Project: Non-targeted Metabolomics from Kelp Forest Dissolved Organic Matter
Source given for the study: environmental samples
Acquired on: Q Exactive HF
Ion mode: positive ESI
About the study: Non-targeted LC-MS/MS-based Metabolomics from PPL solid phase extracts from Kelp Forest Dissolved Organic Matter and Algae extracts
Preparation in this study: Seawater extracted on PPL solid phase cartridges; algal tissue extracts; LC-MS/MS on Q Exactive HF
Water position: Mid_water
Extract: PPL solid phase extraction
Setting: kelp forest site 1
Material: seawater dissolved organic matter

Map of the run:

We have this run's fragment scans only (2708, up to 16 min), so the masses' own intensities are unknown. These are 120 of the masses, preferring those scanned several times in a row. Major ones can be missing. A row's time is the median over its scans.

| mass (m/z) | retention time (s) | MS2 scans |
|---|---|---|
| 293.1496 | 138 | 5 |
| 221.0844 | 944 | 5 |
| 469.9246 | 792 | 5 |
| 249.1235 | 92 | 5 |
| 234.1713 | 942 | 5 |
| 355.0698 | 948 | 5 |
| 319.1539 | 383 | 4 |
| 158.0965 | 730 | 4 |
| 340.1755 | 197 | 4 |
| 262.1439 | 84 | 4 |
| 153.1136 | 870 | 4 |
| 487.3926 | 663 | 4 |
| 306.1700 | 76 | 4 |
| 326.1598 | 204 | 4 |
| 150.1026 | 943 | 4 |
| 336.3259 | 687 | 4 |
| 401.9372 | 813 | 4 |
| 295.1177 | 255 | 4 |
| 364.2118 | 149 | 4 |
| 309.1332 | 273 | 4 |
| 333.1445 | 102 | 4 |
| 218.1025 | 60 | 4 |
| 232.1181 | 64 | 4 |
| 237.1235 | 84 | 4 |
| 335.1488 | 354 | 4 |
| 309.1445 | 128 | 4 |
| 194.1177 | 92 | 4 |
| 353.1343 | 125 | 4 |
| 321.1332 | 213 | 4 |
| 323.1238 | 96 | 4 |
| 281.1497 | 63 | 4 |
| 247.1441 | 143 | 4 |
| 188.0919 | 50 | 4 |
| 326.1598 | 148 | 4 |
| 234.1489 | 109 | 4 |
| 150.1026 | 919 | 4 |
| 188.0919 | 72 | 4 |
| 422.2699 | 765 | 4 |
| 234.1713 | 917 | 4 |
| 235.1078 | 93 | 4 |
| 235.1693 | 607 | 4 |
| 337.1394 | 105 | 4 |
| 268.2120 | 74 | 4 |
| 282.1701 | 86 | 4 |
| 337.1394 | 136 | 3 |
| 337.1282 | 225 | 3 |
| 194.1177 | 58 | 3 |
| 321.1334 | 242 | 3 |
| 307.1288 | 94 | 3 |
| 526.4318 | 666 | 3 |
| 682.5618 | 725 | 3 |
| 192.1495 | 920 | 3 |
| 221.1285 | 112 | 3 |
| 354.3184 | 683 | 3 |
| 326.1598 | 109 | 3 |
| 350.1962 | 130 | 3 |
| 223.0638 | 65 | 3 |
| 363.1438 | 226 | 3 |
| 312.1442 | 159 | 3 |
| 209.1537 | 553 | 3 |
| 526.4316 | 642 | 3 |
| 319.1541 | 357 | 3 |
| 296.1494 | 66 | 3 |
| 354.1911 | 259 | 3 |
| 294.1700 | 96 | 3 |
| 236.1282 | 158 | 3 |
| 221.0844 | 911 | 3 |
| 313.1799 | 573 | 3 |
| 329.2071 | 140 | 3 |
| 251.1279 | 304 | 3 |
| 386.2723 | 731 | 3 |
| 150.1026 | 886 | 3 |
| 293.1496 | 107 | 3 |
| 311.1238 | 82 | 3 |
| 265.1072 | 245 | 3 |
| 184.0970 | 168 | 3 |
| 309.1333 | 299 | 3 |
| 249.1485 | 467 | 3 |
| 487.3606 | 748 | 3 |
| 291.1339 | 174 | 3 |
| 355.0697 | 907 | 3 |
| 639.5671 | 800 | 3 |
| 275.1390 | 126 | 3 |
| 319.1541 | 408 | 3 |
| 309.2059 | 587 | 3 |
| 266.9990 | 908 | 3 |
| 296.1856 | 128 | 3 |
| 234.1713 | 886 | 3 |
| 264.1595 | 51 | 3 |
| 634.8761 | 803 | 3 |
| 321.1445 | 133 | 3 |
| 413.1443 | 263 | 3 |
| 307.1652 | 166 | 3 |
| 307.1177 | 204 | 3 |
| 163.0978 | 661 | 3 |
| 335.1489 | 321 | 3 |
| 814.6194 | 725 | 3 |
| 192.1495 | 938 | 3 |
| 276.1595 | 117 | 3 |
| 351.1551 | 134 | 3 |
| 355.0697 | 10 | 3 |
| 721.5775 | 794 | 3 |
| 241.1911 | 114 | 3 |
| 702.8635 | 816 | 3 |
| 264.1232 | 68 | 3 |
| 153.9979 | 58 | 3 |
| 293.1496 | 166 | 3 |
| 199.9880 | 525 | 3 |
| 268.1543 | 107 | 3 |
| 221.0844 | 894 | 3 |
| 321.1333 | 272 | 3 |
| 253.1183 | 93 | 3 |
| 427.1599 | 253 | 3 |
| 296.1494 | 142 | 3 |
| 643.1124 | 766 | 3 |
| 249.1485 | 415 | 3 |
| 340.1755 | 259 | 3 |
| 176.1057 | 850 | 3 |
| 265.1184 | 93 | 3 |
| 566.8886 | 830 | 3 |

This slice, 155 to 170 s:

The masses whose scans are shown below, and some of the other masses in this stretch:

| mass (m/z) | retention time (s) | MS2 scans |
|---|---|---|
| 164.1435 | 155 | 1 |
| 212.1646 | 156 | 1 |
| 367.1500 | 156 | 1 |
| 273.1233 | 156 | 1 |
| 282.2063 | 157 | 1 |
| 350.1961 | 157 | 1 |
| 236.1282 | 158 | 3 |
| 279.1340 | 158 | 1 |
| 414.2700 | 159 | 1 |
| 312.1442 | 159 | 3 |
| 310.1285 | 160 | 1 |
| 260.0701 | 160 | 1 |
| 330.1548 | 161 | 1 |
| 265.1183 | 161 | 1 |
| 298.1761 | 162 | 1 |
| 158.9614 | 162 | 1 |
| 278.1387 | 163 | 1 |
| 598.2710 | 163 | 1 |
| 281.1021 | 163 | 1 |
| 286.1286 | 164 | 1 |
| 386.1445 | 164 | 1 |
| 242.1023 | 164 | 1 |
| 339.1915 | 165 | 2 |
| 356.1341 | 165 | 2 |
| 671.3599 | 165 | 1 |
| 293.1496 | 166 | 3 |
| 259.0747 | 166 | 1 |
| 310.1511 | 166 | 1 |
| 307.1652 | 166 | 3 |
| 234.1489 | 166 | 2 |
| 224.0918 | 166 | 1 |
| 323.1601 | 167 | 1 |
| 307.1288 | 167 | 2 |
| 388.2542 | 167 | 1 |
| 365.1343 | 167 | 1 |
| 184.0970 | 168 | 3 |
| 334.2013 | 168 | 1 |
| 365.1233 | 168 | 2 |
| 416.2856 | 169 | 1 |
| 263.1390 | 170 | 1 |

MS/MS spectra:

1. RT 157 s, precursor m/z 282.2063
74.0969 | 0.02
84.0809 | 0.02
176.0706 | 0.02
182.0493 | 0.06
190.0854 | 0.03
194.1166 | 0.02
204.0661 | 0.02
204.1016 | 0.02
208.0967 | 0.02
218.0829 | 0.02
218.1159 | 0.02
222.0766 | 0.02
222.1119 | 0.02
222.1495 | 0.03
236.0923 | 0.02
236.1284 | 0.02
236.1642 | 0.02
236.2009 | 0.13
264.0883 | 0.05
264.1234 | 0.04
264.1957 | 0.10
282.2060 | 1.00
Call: Composition C16H28NO3+; not identified further.

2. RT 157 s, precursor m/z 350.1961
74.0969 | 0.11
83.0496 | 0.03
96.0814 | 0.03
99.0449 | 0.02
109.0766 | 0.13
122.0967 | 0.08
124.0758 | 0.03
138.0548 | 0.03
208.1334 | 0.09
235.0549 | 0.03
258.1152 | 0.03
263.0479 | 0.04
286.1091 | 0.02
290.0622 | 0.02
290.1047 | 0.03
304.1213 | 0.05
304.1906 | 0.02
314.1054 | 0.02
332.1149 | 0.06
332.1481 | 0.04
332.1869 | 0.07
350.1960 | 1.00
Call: Ion formula probably C19H28NO5+.
Peaks:
  350.1960 precursor
  332.1869 C19H26NO4+ loss of H2O
  304.1906 C18H26NO3+ loss of CH2O2
  208.1334 C12H18NO2+ loss of C7H10O3
  138.0548 C7H8NO2+
  124.0758 C7H10NO+
  122.0967 C8H12N+
  99.0449 C5H7O2+
  96.0814 C6H10N+
  83.0496 C5H7O+
  74.0969 C4H12N+

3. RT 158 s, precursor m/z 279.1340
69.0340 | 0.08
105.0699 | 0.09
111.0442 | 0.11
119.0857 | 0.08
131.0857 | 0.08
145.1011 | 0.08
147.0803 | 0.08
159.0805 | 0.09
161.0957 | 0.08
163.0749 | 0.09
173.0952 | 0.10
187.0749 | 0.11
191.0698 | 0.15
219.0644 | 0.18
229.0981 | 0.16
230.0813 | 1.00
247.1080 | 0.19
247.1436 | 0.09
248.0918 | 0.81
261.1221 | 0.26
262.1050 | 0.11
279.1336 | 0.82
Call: Ion formula probably C14H19N2O4+.
Peaks:
  279.1336 precursor
  248.0918 C13H14NO4+ loss of CH5N
  247.1080 C13H15N2O3+ loss of CH4O
  230.0813 C13H12NO3+
  229.0981 C13H13N2O2+
  191.0698 C11H11O3+ loss of C3H8N2O
  187.0749 C12H11O2+ loss of C2H8N2O2
  163.0749 C10H11O2+ loss of C4H8N2O2
  161.0957 C11H13O+ loss of C3H6N2O3
  159.0805 C11H11O+ loss of C3H8N2O3
  147.0803 C10H11O+ loss of C4H8N2O3
  145.1011 C11H13+ loss of C3H6N2O4
  131.0857 C10H11+ loss of C4H8N2O4
  119.0857 C9H11+ loss of C5H8N2O4
  111.0442 C6H7O2+ loss of C8H12N2O2
  105.0699 C8H9+ loss of C6H10N2O4
  69.0340 C4H5O+

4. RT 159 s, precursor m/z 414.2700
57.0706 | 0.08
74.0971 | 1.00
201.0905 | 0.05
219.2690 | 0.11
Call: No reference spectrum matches. Formula candidates: C18H40NO9+, score 0.32. Small ions: 74.0971 C4H12N+.

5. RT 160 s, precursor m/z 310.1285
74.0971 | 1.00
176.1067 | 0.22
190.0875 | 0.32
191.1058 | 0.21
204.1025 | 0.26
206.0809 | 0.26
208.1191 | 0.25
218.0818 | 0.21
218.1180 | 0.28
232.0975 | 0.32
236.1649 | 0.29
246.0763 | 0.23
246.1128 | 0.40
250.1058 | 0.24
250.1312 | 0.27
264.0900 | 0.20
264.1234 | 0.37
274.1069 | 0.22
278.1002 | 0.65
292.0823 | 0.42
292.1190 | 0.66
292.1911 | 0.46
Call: C15H20NO6+; most likely C15H19NO6 as [M+H]+. No structure assigned.
Peaks:
  292.1190 C15H18NO5+ loss of H2O
  264.1234 C14H18NO4+ loss of CH2O2
  246.1128 C14H16NO3+ loss of CH2O2 + H2O
  246.0763 C13H12NO4+
  232.0975 C13H14NO3+ loss of C2H6O3
  218.1180 C13H16NO2+ loss of C2H4O4
  218.0818 C12H12NO3+ loss of C3H8O3
  206.0809 C11H12NO3+ loss of C4H8O3
  204.1025 C12H14NO2+ loss of C3H6O4
  190.0875 C11H12NO2+ loss of C4H8O4
  176.1067 C11H14NO+ loss of C4H6O5
  74.0971 C4H12N+

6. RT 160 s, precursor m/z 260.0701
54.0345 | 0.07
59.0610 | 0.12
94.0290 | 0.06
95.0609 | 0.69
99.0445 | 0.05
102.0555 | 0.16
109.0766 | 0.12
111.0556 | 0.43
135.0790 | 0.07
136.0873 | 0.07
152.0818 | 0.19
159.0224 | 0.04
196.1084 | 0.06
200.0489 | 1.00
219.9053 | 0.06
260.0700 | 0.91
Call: C9H14N3O4S+; most likely C9H13N3O4S as [M+H]+. No structure assigned. Class: Carboxylic acids and derivatives.
Peaks:
  260.0700 precursor
  200.0489 C7H10N3O2S+ loss of C2H4O2
  196.1084 C9H14N3O2+ loss of O2S
  159.0224 C5H7N2O2S+ loss of C4H7NO2
  152.0818 C7H10N3O+ loss of C2H4O3S
  136.0873 C7H10N3+ loss of C2H4O4S
  111.0556 C5H7N2O+ loss of C4H7NO3S
  109.0766 C6H9N2+ loss of C3H5NO4S
  102.0555 C4H8NO2+ loss of C5H6N2O2S
  99.0445 C5H7O2+ loss of C4H7N3O2S
  95.0609 C5H7N2+ loss of C4H7NO4S
  94.0290 C5H4NO+ loss of C4H10N2O3S
  59.0610 C2H7N2+
  54.0345 C3H4N+

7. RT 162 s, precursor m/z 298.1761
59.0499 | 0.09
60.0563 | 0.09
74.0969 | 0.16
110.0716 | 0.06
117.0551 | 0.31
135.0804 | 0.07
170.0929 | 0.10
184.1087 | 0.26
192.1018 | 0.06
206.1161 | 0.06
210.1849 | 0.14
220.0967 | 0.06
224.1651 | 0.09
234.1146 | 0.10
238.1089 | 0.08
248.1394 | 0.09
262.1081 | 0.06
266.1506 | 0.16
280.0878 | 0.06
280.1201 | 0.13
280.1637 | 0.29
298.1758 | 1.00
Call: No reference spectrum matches. No confident formula. Neutral losses: CH4O to 266.1506. Small ions: 170.0929 C7H12N3O2+, 135.0804 C9H11O+, 117.0551 C5H9O3+, 110.0716 C5H8N3+, 74.0969 C4H12N+. Possible markers: 110.0716 (histidine immonium).

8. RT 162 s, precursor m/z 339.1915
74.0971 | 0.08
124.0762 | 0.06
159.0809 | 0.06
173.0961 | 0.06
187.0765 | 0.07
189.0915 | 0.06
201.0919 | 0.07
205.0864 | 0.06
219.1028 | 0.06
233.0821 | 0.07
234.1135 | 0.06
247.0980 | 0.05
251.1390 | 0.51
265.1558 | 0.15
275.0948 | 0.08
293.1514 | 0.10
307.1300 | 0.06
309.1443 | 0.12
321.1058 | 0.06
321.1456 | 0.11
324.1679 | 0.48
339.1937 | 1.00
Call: Ion formula probably C17H27N2O5+. A better scan would help confirm this.
Peaks:
  339.1937 precursor
  324.1679 C16H24N2O5+•
  309.1443 C15H21N2O5+ loss of C2H6
  265.1558 C14H21N2O3+ loss of C3H6O2
  251.1390 C13H19N2O3+ loss of C4H8O2
  247.0980 C14H15O4+
  234.1135 C13H16NO3+ loss of C4H11NO2
  219.1028 C13H15O3+ loss of C4H12N2O2
  205.0864 C12H13O3+ loss of C5H14N2O2
  189.0915 C12H13O2+ loss of C5H14N2O3
  173.0961 C12H13O+ loss of C5H14N2O4
  159.0809 C11H11O+ loss of C6H16N2O4
  124.0762 C7H10NO+
  74.0971 C4H12N+

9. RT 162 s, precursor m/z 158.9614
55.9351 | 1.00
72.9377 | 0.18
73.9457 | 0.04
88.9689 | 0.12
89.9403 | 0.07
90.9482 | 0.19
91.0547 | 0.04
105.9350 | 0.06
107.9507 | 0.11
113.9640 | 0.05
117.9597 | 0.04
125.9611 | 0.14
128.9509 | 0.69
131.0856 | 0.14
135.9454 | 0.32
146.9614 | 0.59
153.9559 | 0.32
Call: Reads as salt cluster ion.

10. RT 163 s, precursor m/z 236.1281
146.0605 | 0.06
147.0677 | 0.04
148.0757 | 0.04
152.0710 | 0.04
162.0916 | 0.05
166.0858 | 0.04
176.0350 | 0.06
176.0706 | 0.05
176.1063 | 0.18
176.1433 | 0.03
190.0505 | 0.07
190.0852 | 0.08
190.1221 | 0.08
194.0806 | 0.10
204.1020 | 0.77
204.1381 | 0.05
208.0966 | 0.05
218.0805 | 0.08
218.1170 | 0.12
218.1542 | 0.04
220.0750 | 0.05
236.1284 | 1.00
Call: Composition C13H18NO3+; not identified further.
Peaks:
  236.1284 precursor
  208.0966 C11H14NO3+ loss of C2H4
  204.1020 C12H14NO2+ loss of CH4O
  190.1221 C12H16NO+ loss of CH2O2
  176.0706 C10H10NO2+ loss of C3H8O
  166.0858 C9H12NO2+ loss of C4H6O
  162.0916 C10H12NO+ loss of C3H6O2
  152.0710 C8H10NO2+ loss of C5H8O
  148.0757 C9H10NO+ loss of C4H8O2
  146.0605 C9H8NO+ loss of C4H10O2

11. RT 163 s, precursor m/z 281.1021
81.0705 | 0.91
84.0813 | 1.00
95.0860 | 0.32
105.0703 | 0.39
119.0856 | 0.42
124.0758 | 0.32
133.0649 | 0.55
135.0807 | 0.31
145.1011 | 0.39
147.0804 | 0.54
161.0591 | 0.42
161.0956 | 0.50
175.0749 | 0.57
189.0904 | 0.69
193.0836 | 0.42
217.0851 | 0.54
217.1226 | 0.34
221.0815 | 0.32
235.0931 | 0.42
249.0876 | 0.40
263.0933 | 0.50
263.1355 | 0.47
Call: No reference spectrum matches. No confident formula. Neutral losses: C2H4O2 to 221.0815, C6H8O6 to 105.0703. Small ions: 147.0804 C10H11O+, 145.1011 C11H13+, 135.0807 C9H11O+, 124.0758 C7H10NO+, 119.0856 C9H11+, 105.0703 C8H9+, 95.0860 C7H11+, 84.0813 C5H10N+, 81.0705 C6H9+. Possible markers: 84.0813 (lysine or pipecolate immonium).

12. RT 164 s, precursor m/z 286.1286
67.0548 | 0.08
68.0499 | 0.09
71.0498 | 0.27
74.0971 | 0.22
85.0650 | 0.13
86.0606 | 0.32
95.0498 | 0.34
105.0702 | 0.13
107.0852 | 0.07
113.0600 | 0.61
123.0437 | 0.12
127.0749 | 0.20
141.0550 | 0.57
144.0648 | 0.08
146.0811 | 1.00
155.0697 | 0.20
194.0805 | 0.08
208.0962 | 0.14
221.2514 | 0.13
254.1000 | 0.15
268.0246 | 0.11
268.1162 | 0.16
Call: C13H20NO6+; most likely C13H19NO6 as [M+H]+. No structure assigned.
Peaks:
  155.0697 C8H11O3+ loss of C5H9NO3
  146.0811 C6H12NO3+ loss of C7H8O3
  141.0550 C7H9O3+ loss of C6H11NO3
  127.0749 C7H11O2+ loss of C6H9NO4
  123.0437 C7H7O2+ loss of C6H13NO4
  113.0600 C6H9O2+ loss of C7H11NO4
  107.0852 C8H11+ loss of C5H9NO6
  105.0702 C8H9+ loss of C5H11NO6
  95.0498 C6H7O+ loss of C7H13NO5
  86.0606 C4H8NO+
  85.0650 C5H9O+
  74.0971 C4H12N+
  71.0498 C4H7O+
  68.0499 C4H6N+
  67.0548 C5H7+
Candidates for C13H19NO6 [M+H]+, with the chance of each:
  COC(=O)C1CC(O)CN1C(=O)C1C(C(=O)O)C1(C)C (in silico), p=0.12
  COC(=O)C1COCCN1C(=O)C1C(C(=O)O)C1(C)C, p=0.06
  COC(=O)C1CN(C(=O)C2C(C(=O)O)C2(C)C)CCO1, p=0.04
  none of these, p=0.78

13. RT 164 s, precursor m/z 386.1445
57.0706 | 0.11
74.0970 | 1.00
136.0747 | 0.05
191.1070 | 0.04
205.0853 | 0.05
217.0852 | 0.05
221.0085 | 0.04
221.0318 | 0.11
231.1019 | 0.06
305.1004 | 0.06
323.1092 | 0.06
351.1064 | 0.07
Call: Ion formula probably C17H24NO9+. A better scan would help confirm this.
Peaks:
  231.1019 C14H15O3+ loss of C3H9NO6
  221.0318 C10H7NO5+•
  191.1070 C12H15O2+ loss of C5H9NO7
  57.0706 C4H9+

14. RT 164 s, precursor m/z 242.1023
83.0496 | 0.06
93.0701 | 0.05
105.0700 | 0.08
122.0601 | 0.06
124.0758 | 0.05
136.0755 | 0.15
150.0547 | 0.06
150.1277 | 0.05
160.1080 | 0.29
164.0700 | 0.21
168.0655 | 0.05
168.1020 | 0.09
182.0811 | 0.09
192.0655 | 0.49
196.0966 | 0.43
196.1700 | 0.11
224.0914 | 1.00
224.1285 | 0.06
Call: C11H16NO5+; most likely C11H15NO5 as [M+H]+. No structure assigned.
Peaks:
  224.0914 C11H14NO4+ loss of H2O
  196.0966 C10H14NO3+ loss of CH2O2
  192.0655 C10H10NO3+
  182.0811 C9H12NO3+ loss of C2H4O2
  168.1020 C9H14NO2+ loss of C2H2O3
  168.0655 C8H10NO3+ loss of C3H6O2
  164.0700 C9H10NO2+ loss of C2H6O3
  150.0547 C8H8NO2+ loss of C3H8O3
  136.0755 C8H10NO+ loss of C3H6O4
  124.0758 C7H10NO+ loss of C4H6O4
  122.0601 C7H8NO+ loss of C4H8O4
  105.0700 C8H9+ loss of C3H7NO5
  93.0701 C7H9+ loss of C4H7NO5
  83.0496 C5H7O+ loss of C6H9NO4

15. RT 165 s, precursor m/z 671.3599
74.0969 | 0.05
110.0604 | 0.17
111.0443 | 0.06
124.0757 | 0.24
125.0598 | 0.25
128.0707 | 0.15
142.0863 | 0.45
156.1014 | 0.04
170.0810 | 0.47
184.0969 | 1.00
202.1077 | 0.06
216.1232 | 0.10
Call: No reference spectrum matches. Formula candidates: C29H55N2O15+, score 0.19. Small ions: 142.0863 C7H12NO2+, 128.0707 C6H10NO2+, 125.0598 C7H9O2+, 124.0757 C7H10NO+, 111.0443 C6H7O2+, 110.0604 C6H8NO+, 74.0969 C4H12N+.

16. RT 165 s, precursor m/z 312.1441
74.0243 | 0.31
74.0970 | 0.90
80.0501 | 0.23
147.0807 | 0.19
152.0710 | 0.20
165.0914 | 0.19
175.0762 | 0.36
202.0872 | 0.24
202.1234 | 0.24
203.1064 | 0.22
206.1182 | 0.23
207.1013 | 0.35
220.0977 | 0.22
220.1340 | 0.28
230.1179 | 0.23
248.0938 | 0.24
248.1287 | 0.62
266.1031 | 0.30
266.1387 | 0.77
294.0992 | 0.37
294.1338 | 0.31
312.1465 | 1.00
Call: C15H22NO6+; most likely C15H21NO6 as [M+H]+. No structure assigned.
Peaks:
  312.1465 precursor
  294.1338 C15H20NO5+ loss of H2O
  266.1387 C14H20NO4+ loss of CH2O2
  266.1031 C13H16NO5+ loss of C2H6O
  248.1287 C14H18NO3+ loss of CH2O2 + H2O
  230.1179 C14H16NO2+
  220.1340 C13H18NO2+ loss of C2H4O4
  220.0977 C12H14NO3+ loss of C3H8O3
  207.1013 C12H15O3+ loss of C3H7NO3
  206.1182 C12H16NO2+ loss of C3H6O4
  203.1064 C13H15O2+ loss of C2H7NO4
  202.1234 C13H16NO+ loss of C2H6O5
  202.0872 C12H12NO2+
  175.0762 C11H11O2+ loss of C4H11NO4
  165.0914 C10H13O2+ loss of C5H9NO4
  152.0710 C8H10NO2+ loss of C7H12O4
  147.0807 C10H11O+ loss of C5H11NO5
  80.0501 C5H6N+
  74.0970 C4H12N+
  74.0243 C2H4NO2+
Candidates for C15H21NO6 [M+H]+, with the chance of each:
  Domoic acid, CC(=CC=CC(C)C(=O)O)C1CNC(C(=O)O)C1CC(=O)O, p=0.10
  none of these, p=0.90

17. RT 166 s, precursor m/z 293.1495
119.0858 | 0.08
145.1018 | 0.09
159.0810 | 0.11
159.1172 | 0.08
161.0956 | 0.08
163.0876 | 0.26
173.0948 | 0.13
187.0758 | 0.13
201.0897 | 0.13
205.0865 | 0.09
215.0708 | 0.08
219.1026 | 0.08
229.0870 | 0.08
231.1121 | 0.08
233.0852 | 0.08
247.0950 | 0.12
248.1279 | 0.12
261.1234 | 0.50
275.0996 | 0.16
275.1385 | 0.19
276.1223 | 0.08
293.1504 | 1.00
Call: Ion formula probably C15H21N2O4+.
Peaks:
  293.1504 precursor
  261.1234 C14H17N2O3+ loss of CH4O
  248.1279 C14H18NO3+ loss of CH3NO
  229.0870 C14H13O3+
  219.1026 C13H15O3+ loss of C2H6N2O
  215.0708 C13H11O3+
  205.0865 C12H13O3+ loss of C3H8N2O
  187.0758 C12H11O2+ loss of C3H10N2O2
  163.0876 C9H11N2O+ loss of C6H10O3
  161.0956 C11H13O+ loss of C4H8N2O3
  159.1172 C12H15+ loss of C3H6N2O4
  159.0810 C11H11O+ loss of C4H10N2O3
  145.1018 C11H13+ loss of C4H8N2O4
  119.0858 C9H11+ loss of C6H10N2O4
Candidates for C15H20N2O4 [M+H]+, with the chance of each:
  Epiderstatin, CC1CC(C)C(O)=NC1=CC(=O)CC1CC(=O)N=C(O)C1, p=0.08
  COC(O)C1(C)C(C#N)=C(N)OC2=C1C(=O)CC(C)(C)C2, p=0.04
  none of these, p=0.88

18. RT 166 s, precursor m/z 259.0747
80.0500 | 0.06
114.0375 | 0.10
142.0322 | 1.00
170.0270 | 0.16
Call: C10H15N2O4S+; most likely C10H14N2O4S as [M+H]+. No structure assigned. Class: Carboxylic acids and derivatives.
Peaks:
  170.0270 C7H8NO2S+ loss of C3H7NO2
  142.0322 C6H8NOS+ loss of C4H7NO3
  114.0375 C5H8NS+ loss of C5H7NO4
  80.0500 C5H6N+ loss of C5H9NO4S

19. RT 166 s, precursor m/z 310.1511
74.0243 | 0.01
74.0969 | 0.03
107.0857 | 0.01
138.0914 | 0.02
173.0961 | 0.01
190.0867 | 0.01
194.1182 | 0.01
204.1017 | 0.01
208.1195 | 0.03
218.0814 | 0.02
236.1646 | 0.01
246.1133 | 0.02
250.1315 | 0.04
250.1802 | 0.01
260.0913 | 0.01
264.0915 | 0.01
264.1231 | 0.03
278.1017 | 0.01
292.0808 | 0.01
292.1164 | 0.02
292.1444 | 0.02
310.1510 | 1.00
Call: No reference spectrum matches. No confident formula. Neutral losses: C2H4O2 to 250.1315. Small ions: 173.0961 C12H13O+, 138.0914 C8H12NO+, 107.0857 C8H11+, 74.0969 C4H12N+, 74.0243 C2H4NO2+.

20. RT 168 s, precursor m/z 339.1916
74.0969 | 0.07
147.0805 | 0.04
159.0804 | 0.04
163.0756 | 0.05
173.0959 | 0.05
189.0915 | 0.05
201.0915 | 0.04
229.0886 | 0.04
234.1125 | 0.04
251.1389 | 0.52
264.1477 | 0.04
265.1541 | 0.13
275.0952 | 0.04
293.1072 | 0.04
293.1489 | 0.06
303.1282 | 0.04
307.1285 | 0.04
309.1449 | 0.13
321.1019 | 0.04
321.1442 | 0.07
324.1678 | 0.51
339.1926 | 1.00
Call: Ion formula probably C17H27N2O5+. A better scan would help confirm this.
Peaks:
  339.1926 precursor
  324.1678 C16H24N2O5+•
  309.1449 C15H21N2O5+ loss of C2H6
  251.1389 C13H19N2O3+ loss of C4H8O2
  234.1125 C13H16NO3+ loss of C4H11NO2
  189.0915 C12H13O2+ loss of C5H14N2O3
  173.0959 C12H13O+ loss of C5H14N2O4
  163.0756 C10H11O2+ loss of C7H16N2O3
  159.0804 C11H11O+ loss of C6H16N2O4
  147.0805 C10H11O+ loss of C7H16N2O4
  74.0969 C4H12N+

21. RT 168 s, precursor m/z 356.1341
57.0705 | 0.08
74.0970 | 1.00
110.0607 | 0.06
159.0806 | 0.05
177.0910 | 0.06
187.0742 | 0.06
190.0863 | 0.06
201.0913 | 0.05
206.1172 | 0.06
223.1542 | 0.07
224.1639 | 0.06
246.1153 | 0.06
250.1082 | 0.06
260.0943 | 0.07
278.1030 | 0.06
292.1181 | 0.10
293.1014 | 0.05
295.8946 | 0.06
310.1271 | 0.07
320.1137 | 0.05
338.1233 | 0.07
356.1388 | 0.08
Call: Composition C16H22NO8+; not identified further.
Peaks:
  356.1388 precursor
  338.1233 C16H20NO7+ loss of H2O
  320.1137 C16H18NO6+ loss of 2 H2O
  292.1181 C15H18NO5+ loss of CH2O2 + H2O
  278.1030 C14H16NO5+ loss of C2H6O3
  250.1082 C13H16NO4+ loss of C3H6O4
  206.1172 C12H16NO2+ loss of C4H6O6
  201.0913 C13H13O2+ loss of C3H9NO6
  190.0863 C11H12NO2+ loss of C5H10O6
  177.0910 C11H13O2+ loss of C5H9NO6
  159.0806 C11H11O+ loss of C5H11NO7
  110.0607 C6H8NO+
  74.0970 C4H12N+
  57.0705 C4H9+

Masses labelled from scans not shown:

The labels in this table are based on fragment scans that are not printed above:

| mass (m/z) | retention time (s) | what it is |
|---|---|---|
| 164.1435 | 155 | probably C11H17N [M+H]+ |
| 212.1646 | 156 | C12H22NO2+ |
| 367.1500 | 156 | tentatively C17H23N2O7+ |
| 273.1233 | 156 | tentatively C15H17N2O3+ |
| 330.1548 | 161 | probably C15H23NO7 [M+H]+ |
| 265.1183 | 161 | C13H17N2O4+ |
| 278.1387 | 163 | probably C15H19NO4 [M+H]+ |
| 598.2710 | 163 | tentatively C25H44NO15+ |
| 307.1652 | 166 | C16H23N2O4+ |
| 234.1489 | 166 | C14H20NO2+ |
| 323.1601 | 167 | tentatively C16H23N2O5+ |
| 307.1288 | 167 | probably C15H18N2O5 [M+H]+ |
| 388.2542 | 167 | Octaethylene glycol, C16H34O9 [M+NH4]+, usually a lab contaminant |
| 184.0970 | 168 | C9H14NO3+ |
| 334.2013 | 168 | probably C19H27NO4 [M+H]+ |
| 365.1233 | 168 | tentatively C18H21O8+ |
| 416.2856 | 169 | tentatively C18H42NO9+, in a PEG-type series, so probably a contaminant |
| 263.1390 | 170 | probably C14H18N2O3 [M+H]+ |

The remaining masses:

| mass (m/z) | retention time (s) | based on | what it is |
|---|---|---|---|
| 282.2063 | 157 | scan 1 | probably C16H28NO3+ |
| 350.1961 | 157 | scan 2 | tentatively C19H28NO5+ |
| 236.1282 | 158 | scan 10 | C13H18NO3+ |
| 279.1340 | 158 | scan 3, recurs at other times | tentatively C14H19N2O4+ (perhaps background, or a peak's tail) |
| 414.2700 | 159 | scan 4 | unknown |
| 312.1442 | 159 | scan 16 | probably C15H21NO6 [M+H]+ |
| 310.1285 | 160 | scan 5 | probably C15H19NO6 [M+H]+ |
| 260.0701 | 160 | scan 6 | probably C9H13N3O4S [M+H]+ |
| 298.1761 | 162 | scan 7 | unknown |
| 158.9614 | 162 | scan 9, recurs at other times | probably a salt cluster ion (perhaps background, or a peak's tail) |
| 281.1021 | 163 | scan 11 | unknown |
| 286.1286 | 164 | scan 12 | probably C13H19NO6 [M+H]+ |
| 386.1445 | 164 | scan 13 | tentatively C17H24NO9+ |
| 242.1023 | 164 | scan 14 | probably C11H15NO5 [M+H]+ |
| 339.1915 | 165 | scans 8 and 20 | tentatively C17H27N2O5+ |
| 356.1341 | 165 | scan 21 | C16H22NO8+ |
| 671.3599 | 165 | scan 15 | unknown |
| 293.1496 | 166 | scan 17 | tentatively C15H21N2O4+ |
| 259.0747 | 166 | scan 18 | probably C10H14N2O4S [M+H]+ |
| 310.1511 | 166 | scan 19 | unknown |
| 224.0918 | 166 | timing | probably [M+H-H2O]+ of the molecule that gives 242.1023 (C11H15NO5) |
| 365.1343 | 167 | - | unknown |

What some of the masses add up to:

- At 164 s, 2 masses probably come from one molecule, C11H15NO5: 242.1023 [M+H]+ and 224.0918 [M+H-H2O]+.